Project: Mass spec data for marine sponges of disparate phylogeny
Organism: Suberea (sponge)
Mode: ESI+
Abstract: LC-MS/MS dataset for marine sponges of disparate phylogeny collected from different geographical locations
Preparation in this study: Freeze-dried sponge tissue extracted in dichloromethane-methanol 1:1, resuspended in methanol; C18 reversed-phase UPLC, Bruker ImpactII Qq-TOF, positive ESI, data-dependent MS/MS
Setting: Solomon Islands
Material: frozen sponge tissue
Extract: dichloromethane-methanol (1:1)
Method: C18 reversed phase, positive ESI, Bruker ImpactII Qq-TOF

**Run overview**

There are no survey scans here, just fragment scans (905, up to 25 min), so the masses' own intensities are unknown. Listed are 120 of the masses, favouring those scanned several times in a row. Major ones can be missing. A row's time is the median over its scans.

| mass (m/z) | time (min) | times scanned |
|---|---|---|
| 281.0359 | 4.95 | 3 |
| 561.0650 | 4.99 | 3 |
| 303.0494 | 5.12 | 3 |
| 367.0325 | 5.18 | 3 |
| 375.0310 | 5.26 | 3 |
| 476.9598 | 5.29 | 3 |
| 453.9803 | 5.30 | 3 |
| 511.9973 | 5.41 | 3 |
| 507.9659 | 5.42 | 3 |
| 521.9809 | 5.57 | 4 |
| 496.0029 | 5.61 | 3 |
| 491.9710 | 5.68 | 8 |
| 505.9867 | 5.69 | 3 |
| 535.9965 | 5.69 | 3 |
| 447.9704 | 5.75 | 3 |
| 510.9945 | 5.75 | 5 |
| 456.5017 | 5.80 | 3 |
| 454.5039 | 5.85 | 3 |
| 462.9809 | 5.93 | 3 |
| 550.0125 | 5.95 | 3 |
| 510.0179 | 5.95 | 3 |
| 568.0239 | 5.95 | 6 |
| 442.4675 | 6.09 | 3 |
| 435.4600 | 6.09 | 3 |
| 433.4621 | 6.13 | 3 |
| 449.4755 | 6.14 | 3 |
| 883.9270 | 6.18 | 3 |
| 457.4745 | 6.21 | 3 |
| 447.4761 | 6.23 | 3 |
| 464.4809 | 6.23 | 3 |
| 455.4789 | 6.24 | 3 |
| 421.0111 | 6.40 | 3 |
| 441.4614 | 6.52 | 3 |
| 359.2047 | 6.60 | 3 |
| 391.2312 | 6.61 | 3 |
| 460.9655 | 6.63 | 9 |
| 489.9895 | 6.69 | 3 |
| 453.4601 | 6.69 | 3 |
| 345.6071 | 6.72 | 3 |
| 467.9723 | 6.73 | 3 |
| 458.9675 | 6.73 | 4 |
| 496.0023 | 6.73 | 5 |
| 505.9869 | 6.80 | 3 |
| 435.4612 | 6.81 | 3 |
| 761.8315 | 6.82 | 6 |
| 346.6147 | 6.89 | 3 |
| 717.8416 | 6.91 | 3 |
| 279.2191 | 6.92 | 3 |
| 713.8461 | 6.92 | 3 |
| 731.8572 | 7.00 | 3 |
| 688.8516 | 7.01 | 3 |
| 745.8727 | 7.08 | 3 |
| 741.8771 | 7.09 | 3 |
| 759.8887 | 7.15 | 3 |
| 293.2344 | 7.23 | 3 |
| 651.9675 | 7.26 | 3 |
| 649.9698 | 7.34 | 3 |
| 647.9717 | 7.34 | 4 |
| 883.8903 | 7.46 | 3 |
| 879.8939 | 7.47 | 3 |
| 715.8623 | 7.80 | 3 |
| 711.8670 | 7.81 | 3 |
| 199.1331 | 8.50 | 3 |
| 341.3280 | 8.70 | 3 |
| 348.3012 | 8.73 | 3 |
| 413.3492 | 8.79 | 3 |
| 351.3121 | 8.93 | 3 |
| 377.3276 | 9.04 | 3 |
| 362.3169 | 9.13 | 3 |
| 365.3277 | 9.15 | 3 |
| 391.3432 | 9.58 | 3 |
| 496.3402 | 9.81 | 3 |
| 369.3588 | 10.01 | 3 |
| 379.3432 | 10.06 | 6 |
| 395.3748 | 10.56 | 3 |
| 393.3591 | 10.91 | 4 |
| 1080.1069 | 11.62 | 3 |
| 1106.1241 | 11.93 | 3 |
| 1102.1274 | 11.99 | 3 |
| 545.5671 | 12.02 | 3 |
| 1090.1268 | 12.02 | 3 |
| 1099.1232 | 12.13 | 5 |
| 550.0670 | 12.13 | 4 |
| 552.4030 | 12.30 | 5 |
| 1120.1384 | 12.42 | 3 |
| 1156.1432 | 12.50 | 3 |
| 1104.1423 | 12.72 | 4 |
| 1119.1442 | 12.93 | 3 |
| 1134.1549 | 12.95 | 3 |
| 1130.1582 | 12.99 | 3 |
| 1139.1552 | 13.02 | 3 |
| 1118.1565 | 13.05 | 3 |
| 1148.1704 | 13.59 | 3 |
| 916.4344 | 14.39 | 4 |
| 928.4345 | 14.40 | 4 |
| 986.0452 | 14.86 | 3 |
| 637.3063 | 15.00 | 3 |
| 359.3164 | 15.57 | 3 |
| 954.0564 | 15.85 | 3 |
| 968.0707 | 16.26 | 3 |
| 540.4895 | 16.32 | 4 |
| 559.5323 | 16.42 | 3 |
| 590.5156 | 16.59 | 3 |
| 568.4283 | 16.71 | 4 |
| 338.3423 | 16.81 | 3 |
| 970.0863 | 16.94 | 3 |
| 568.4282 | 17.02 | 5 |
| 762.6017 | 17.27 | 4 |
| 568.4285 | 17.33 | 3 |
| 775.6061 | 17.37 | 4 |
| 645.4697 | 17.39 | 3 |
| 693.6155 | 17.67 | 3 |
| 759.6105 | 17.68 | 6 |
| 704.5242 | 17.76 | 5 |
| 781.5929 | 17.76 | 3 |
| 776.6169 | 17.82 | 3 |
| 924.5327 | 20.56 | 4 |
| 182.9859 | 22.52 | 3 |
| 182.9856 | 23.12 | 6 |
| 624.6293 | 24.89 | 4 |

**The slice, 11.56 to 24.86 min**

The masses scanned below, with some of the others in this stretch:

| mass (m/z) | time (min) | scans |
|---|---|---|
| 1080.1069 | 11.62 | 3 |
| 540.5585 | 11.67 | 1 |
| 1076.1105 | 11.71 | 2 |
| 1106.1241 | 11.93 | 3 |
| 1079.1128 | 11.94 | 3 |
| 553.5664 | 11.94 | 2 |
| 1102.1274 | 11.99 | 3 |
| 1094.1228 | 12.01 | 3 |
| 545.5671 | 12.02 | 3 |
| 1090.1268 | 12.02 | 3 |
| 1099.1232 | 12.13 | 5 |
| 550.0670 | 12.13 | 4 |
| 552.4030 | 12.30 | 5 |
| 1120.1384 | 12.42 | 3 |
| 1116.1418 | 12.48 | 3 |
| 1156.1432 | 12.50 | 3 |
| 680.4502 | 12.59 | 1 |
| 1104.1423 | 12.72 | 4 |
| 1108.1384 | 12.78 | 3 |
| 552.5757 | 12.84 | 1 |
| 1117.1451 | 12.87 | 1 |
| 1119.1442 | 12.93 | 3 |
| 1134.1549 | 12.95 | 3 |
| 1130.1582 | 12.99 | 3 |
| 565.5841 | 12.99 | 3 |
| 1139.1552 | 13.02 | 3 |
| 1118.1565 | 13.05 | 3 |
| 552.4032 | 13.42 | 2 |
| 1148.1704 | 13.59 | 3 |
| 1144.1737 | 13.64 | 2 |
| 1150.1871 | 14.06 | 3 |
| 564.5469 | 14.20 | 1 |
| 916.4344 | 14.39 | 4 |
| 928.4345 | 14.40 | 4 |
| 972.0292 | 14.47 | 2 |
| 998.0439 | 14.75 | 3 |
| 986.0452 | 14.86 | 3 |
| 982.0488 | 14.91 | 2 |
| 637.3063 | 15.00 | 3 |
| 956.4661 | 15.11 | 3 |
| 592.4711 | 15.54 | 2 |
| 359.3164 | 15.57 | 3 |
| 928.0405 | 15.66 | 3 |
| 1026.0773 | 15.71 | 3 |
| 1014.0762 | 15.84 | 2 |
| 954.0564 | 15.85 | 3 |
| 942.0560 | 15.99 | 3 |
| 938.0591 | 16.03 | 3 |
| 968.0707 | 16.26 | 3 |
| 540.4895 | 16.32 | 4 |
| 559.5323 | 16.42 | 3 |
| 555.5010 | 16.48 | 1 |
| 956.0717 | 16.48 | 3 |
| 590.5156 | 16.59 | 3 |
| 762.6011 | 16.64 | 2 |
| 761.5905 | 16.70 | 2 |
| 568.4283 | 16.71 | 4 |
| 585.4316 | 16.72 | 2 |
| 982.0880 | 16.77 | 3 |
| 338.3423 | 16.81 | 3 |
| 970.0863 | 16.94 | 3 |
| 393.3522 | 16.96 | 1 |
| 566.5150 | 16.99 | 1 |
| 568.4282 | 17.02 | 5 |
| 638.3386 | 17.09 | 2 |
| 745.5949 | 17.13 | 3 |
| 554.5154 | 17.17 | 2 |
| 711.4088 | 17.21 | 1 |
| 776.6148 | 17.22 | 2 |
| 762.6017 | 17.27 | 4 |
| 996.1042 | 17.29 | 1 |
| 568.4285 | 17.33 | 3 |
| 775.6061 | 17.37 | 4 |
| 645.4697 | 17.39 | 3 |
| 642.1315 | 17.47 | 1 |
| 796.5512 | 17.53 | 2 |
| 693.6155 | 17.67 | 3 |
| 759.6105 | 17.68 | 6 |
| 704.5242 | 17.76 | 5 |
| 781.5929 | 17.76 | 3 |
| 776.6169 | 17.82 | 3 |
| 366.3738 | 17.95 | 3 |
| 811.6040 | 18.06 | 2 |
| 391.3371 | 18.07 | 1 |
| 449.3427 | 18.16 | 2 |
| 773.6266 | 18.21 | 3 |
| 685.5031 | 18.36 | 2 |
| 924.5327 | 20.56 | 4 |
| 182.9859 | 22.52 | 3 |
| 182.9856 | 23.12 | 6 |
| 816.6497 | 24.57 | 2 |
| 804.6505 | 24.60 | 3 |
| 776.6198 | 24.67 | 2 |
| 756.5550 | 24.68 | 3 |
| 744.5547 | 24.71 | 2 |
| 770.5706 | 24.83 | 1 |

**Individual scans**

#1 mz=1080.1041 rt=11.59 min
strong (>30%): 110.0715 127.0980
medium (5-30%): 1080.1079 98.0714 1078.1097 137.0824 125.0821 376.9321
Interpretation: Fragments with one fitting formula: 137.0824 C6H9N4+, 127.0980 C5H11N4+, 125.0821 C5H9N4+, 110.0715 C5H8N3+, 98.0714 C4H8N3+. Commonly read as 110.0715 (histidine immonium), though other structures fit.

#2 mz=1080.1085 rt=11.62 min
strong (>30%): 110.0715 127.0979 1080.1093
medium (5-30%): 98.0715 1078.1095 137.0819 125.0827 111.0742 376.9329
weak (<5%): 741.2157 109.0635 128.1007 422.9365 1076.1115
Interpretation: Fragments with one fitting formula: 127.0979 C5H11N4+, 125.0827 C5H9N4+, 110.0715 C5H8N3+, 98.0715 C4H8N3+. Commonly read as 110.0715 (histidine immonium), though other structures fit.

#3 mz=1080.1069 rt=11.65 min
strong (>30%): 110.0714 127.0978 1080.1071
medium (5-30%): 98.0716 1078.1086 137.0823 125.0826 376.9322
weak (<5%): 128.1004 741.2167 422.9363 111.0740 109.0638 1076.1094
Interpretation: Fragments with one fitting formula: 137.0823 C6H9N4+, 127.0978 C5H11N4+, 125.0826 C5H9N4+, 110.0714 C5H8N3+, 98.0716 C4H8N3+. Commonly read as 110.0714 (histidine immonium), though other structures fit.

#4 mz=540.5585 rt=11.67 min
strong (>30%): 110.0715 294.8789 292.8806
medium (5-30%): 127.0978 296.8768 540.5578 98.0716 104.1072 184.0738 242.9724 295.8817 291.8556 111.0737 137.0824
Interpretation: Fragments with one fitting formula: 137.0824 C6H9N4+, 127.0978 C5H11N4+, 110.0715 C5H8N3+, 104.1072 C5H14NO+, 98.0716 C4H8N3+. Commonly read as 110.0715 (histidine immonium), though other structures fit.

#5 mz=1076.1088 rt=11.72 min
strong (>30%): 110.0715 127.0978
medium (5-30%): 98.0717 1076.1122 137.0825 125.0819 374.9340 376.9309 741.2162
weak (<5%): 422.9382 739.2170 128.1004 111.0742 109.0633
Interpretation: Fragments with one fitting formula: 137.0825 C6H9N4+, 127.0978 C5H11N4+, 110.0715 C5H8N3+, 98.0717 C4H8N3+. Commonly read as 110.0715 (histidine immonium), though other structures fit.

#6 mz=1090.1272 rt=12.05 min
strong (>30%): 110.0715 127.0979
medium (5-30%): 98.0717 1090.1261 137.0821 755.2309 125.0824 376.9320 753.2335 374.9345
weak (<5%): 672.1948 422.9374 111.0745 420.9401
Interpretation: Fragments with one fitting formula: 137.0821 C6H9N4+, 127.0979 C5H11N4+, 125.0824 C5H9N4+, 110.0715 C5H8N3+, 98.0717 C4H8N3+. Commonly read as 110.0715 (histidine immonium), though other structures fit.

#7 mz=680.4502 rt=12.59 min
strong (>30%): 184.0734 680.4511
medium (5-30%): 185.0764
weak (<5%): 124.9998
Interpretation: The ion is C34H67NO10P+. Likely class: Glycerophospholipids.

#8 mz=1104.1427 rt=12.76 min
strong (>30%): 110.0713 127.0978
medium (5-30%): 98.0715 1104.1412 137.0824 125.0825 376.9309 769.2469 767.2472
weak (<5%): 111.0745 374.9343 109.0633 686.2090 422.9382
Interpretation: Fragments with one fitting formula: 137.0824 C6H9N4+, 127.0978 C5H11N4+, 125.0825 C5H9N4+, 110.0713 C5H8N3+, 98.0715 C4H8N3+. Commonly read as 110.0713 (histidine immonium), though other structures fit.

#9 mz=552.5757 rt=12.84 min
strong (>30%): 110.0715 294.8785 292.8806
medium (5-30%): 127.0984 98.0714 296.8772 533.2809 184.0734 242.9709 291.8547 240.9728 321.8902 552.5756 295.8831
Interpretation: Fragments with one fitting formula: 127.0984 C5H11N4+, 110.0715 C5H8N3+, 98.0714 C4H8N3+. Commonly read as 110.0715 (histidine immonium), though other structures fit.

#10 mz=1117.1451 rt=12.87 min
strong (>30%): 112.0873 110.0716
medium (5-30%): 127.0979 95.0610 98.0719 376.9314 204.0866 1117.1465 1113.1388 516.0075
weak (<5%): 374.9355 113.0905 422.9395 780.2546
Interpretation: Fragments with one fitting formula: 127.0979 C5H11N4+, 112.0873 C5H10N3+, 110.0716 C5H8N3+, 98.0719 C4H8N3+, 95.0610 C5H7N2+. Commonly read as 110.0716 (histidine immonium), though other structures fit.

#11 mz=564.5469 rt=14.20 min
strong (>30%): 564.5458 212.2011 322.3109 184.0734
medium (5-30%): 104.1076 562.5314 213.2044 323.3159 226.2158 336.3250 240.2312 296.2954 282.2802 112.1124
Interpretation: Fragments with one fitting formula: 112.1124 C7H14N+, 104.1076 C5H14NO+. Commonly read as 104.1076 (choline), though other structures fit.

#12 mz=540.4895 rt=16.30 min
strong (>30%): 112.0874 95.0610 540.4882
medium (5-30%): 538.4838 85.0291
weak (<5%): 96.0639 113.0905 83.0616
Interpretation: Peaks explained: 112.0874 C5H10N3+, 95.0610 C5H7N2+. Ion C35H62N3O+, likely [M+H]+ of C35H61N3O; structure open. Likely class: Fatty Acyls.

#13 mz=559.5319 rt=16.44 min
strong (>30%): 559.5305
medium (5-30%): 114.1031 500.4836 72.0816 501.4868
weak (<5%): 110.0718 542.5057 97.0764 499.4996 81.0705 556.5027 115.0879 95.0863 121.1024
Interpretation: Losses from the precursor: NH3 to 542.5057. Tentative composition C35H67N4O+.

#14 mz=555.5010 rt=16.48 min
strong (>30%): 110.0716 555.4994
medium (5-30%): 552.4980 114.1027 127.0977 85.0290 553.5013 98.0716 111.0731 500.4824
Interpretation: Fragments with one fitting formula: 127.0977 C5H11N4+, 114.1027 C5H12N3+, 110.0716 C5H8N3+, 98.0716 C4H8N3+, 85.0290 C4H5O2+. Commonly read as 110.0716 (histidine immonium), though other structures fit.

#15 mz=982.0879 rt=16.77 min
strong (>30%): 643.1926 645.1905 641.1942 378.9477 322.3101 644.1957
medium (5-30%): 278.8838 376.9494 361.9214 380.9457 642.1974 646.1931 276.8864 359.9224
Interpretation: No confident match or formula.

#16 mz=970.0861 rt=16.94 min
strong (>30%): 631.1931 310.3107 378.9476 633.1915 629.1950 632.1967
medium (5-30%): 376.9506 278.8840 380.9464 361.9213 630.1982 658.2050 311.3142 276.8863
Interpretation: Unassigned.

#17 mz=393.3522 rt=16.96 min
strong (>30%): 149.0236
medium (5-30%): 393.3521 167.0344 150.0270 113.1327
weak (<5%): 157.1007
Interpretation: Tentative composition C29H45+. A better scan would help confirm this. Much of the strong signal is not assigned to this ion.

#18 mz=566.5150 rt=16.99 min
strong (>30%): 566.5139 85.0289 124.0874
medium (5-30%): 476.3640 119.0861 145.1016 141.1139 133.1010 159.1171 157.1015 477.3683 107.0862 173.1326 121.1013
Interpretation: Fragments with one fitting formula: 145.1016 C11H13+, 141.1139 C6H13N4+, 124.0874 C6H10N3+, 119.0861 C9H11+, 85.0289 C4H5O2+.

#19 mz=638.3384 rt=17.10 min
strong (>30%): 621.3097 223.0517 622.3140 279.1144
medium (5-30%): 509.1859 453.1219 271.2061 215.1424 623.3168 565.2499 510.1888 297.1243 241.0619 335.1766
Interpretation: Assigned ions: 509.1859 C25H35O7P2+, 279.1144 C15H20O3P+, 223.0517 C11H12O3P+. Tentative composition C33H54NO7P2+.

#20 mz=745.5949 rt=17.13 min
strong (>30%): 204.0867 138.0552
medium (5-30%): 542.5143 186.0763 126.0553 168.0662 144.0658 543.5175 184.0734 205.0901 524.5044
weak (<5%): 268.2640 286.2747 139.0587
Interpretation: Assigned ions: 542.5143 C33H68NO4+, 204.0867 C8H14NO5+, 138.0552 C7H8NO2+. Ion C41H81N2O9+, likely [M+H]+ of C41H80N2O9; structure open. Likely class: Organooxygen compounds.
Structure candidates for C41H80N2O9 [M+H]+, most likely first: CCCCCCCCCCCCCCCC(=O)NC(COC1OC(CO)C(O)C(O)C1NC(C)=O)C(O)C(O)CCCCCCCCCCC(C)C (in silico), p=0.22; none of these, p=0.78

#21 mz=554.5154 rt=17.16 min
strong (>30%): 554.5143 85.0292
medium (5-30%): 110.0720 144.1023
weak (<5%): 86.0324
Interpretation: The ion is C34H68NO4+. Likely class: Fatty Acyls.

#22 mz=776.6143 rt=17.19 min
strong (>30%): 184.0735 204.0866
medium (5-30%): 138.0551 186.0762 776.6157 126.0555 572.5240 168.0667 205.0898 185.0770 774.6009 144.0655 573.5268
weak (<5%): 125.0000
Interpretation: Assigned product ions: 204.0866 C8H14NO5+, 184.0735 C5H15NO4P+, 138.0551 C7H8NO2+. Level 3: PC 35:0 | C43H86NO8P | [M+H]+.

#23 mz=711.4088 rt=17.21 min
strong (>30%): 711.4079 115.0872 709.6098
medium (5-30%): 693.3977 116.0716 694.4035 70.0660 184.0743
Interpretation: Losses from the precursor: H2O to 693.3977. Fragments with one fitting formula: 115.0872 C5H11N2O+.

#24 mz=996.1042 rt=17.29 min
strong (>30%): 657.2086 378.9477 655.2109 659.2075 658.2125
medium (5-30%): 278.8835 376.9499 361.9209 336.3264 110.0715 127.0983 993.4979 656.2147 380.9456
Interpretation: Fragments with one fitting formula: 127.0983 C5H11N4+, 110.0715 C5H8N3+. Commonly read as 110.0715 (histidine immonium), though other structures fit.

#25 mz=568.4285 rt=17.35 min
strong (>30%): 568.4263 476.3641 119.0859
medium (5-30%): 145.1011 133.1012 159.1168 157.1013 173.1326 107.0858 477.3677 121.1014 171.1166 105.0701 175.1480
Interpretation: Fragments with one fitting formula: 159.1168 C12H15+, 157.1013 C12H13+, 145.1011 C11H13+, 133.1012 C10H13+, 119.0859 C9H11+.

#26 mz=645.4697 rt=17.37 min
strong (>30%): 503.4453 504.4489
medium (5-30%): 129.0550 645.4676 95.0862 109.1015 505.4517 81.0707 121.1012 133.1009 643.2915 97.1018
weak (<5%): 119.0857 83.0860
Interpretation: Tentative composition C37H66NaO7+.

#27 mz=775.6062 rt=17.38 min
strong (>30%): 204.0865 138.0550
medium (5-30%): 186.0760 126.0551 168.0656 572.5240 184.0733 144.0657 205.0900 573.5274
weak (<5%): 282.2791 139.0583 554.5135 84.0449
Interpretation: Assigned product ions: 204.0865 C8H14NO5+, 186.0760 C8H12NO4+, 138.0550 C7H8NO2+. Ion C42H83N2O10+, likely [M+H]+ of C42H82N2O10; structure open.
Structure candidates for C42H82N2O10 [M+H]+, most likely first: CCCCCCCCCCCCCCC(O)C(=O)NC(COC1OC(CO)C(O)C(O)C1NC(C)=O)C(O)C(O)CCCCCCCCCCCC(C)C (in silico), p=0.14; CCCCCCCCCCCCCCC(O)C(=O)NC(COC1OC(CO)C(O)C(O)C1NC(C)=O)C(O)C(O)CCCCCCCCCCCCCC, p=0.05; none of these, p=0.81

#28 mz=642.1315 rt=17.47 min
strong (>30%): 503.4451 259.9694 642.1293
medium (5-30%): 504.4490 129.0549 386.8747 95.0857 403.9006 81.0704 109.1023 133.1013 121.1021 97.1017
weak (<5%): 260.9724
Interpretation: Fragments with one fitting formula: 133.1013 C10H13+, 129.0549 C6H9O3+, 97.1017 C7H13+, 95.0857 C7H11+, 81.0704 C6H9+.

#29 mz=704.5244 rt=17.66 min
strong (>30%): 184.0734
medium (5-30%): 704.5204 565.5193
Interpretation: Ion C38H75NO8P+, likely [M+H]+ of C38H74NO8P; structure open. Likely class: Glycerophospholipids. A better scan would help confirm this.

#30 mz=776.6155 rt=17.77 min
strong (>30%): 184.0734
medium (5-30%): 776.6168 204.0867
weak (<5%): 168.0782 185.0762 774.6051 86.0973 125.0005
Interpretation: Fragments are those of a phosphatidylcholine. Mass fits PC 35:0, C43H86NO8P, as [M+H]+. Only the total of carbons and double bonds is known.

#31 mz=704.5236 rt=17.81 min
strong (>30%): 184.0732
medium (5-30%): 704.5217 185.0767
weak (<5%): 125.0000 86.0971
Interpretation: Ion C38H75NO8P+, likely [M+H]+ of C38H74NO8P; structure open. Likely class: Glycerophospholipids.

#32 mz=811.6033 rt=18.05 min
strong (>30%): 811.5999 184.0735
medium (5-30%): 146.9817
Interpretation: Tentatively the lipid PC 38:4 (C46H84NO8P, [M+H]+). The selected precursor is its M+1 isotope peak.

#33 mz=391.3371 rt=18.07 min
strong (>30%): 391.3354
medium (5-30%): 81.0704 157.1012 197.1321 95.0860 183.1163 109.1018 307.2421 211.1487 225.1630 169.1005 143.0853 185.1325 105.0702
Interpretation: Peaks explained: 307.2421 C23H31+, 197.1321 C15H17+, 157.1012 C12H13+, 109.1018 C8H13+, 95.0860 C7H11+, 81.0704 C6H9+. The ion is C29H43+. Likely class: Steroids and steroid derivatives.

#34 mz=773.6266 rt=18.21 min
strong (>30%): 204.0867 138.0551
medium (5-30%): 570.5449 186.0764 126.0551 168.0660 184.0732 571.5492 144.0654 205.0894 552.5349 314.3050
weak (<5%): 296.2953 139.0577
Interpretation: Ion C43H85N2O9+, likely [M+H]+ of C43H84N2O9; structure open. Likely class: Organooxygen compounds.
Structure candidates for C43H84N2O9 [M+H]+, most likely first: CCCCCCCCCCCCCCCC(=O)NC(COC1OC(CO)C(O)C(O)C1NC(C)=O)C(O)C(O)CCCCCCCCCCCCC(C)C (in silico), p=0.11; none of these, p=0.89

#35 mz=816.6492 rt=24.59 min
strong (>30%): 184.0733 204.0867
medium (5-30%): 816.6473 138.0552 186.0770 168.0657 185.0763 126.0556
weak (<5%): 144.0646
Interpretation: Fragment formulas: 204.0867 C8H14NO5+, 184.0733 C5H15NO4P+, 168.0657 C8H10NO3+, 138.0552 C7H8NO2+. phosphatidylcholine; PC 38:1; C46H90NO8P; [M+H]+.

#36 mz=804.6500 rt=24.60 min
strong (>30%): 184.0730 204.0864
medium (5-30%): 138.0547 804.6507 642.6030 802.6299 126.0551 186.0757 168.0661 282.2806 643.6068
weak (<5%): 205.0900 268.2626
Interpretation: Fragments: 642.6030 C39H80NO5+, 204.0864 C8H14NO5+, 184.0730 C5H15NO4P+, 138.0547 C7H8NO2+. Fragments are those of a phosphatidylcholine. Mass fits PC 37:0, C45H90NO8P, as [M+H]+. Only the total of carbons and double bonds is known.

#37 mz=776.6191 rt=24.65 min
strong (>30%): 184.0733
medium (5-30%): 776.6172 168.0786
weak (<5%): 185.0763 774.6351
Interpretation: Tentatively the lipid PC 35:0 (C43H86NO8P, [M+H]+). A better scan would help confirm this.

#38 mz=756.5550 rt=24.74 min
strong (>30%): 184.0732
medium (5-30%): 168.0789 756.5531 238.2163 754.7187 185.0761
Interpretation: PC 34:3, C42H78NO8P, [M+H]+; phosphatidylcholine by its class-specific fragments. Only the total of carbons and double bonds is known.

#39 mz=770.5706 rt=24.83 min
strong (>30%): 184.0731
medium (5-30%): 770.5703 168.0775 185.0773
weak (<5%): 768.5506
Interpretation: Ion C43H81NO8P+, likely [M+H]+ of C43H80NO8P; structure open. Likely class: Glycerophospholipids.

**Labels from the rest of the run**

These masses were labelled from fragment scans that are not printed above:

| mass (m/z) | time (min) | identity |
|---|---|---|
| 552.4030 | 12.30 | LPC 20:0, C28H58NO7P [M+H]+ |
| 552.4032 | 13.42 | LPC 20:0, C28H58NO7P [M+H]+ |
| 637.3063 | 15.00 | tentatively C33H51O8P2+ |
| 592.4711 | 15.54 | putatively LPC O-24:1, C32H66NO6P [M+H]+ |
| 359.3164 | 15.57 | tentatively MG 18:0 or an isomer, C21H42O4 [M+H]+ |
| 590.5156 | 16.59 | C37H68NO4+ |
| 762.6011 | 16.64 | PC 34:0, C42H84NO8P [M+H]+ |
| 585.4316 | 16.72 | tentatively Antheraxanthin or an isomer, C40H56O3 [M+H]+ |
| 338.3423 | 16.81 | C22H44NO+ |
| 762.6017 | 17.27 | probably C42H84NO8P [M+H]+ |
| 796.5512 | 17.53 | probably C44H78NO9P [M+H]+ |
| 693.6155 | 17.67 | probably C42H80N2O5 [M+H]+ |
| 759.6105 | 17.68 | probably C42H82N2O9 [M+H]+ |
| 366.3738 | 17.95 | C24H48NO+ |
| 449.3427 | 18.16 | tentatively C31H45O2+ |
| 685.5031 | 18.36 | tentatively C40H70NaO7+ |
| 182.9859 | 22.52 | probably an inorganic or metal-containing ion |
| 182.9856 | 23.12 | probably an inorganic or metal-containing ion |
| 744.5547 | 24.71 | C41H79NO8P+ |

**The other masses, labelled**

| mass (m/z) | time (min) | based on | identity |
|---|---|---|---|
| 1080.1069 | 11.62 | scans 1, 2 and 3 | no label |
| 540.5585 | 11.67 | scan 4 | no label |
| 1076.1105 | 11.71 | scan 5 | no label |
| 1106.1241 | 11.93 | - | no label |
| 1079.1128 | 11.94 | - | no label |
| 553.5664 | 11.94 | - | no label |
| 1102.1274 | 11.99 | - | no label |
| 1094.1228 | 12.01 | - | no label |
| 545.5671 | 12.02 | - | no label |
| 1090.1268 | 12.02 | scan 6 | no label |
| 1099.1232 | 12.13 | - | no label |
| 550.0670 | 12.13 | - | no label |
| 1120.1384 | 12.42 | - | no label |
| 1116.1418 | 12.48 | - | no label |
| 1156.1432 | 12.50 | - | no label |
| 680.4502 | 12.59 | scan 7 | C34H67NO10P+ |
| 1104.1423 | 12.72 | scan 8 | no label |
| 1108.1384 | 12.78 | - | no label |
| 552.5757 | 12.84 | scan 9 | no label |
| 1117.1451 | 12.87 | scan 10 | no label |
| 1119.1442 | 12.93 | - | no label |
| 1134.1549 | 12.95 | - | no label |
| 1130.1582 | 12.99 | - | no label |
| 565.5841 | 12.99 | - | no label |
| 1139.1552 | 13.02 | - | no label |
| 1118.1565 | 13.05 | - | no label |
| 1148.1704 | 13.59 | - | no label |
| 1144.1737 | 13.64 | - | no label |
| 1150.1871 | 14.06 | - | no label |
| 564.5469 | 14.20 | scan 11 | no label |
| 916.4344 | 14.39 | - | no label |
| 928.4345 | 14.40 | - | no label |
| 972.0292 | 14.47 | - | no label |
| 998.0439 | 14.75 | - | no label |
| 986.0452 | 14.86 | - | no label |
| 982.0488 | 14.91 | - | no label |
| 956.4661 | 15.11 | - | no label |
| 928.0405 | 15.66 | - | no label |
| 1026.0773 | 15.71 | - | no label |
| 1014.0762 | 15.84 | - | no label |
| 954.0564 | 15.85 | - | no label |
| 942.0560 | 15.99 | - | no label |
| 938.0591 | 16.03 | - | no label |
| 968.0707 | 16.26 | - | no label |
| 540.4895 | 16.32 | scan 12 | probably C35H61N3O [M+H]+ |
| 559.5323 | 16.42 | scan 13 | tentatively C35H67N4O+ |
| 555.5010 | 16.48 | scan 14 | no label |
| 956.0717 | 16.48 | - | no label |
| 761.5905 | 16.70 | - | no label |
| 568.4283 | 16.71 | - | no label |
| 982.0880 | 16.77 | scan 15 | no label |
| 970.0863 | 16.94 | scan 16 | no label |
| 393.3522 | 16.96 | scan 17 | tentatively C29H45+ (the spectrum may be mixed) |
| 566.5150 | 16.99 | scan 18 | no label |
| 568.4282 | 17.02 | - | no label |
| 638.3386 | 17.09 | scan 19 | tentatively C33H54NO7P2+ |
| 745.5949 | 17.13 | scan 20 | probably C41H80N2O9 [M+H]+ |
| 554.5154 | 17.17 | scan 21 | C34H68NO4+ |
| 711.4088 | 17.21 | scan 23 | no label |
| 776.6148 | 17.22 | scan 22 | PC 35:0, C43H86NO8P [M+H]+ |
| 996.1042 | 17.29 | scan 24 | no label |
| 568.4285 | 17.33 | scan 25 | no label |
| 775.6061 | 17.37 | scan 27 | probably C42H82N2O10 [M+H]+ |
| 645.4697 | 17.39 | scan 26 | tentatively C37H66NaO7+ |
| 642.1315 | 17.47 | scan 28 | no label |
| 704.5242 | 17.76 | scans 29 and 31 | probably C38H74NO8P [M+H]+ |
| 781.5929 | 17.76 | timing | probably [M+Na]+ of the molecule that gives 759.6105 (C42H82N2O9) |
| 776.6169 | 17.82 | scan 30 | PC 35:0, C43H86NO8P [M+H]+ |
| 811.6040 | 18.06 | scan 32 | perhaps an isotope peak of C46H85NO8P+ |
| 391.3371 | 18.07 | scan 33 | C29H43+ |
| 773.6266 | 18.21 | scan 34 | probably C43H84N2O9 [M+H]+ |
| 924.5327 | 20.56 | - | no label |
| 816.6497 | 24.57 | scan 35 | PC 38:1, C46H90NO8P [M+H]+ |
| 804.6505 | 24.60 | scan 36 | PC 37:0, C45H90NO8P [M+H]+ |
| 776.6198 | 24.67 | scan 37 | tentatively PC 35:0, C43H86NO8P [M+H]+ |
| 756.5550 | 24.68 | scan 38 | PC 34:3, C42H78NO8P [M+H]+ |
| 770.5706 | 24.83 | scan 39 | probably C43H80NO8P [M+H]+ |

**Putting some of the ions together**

- At 17.68 min, 2 masses probably come from one molecule, C42H82N2O9: 759.6105 [M+H]+ and 781.5929 [M+Na]+.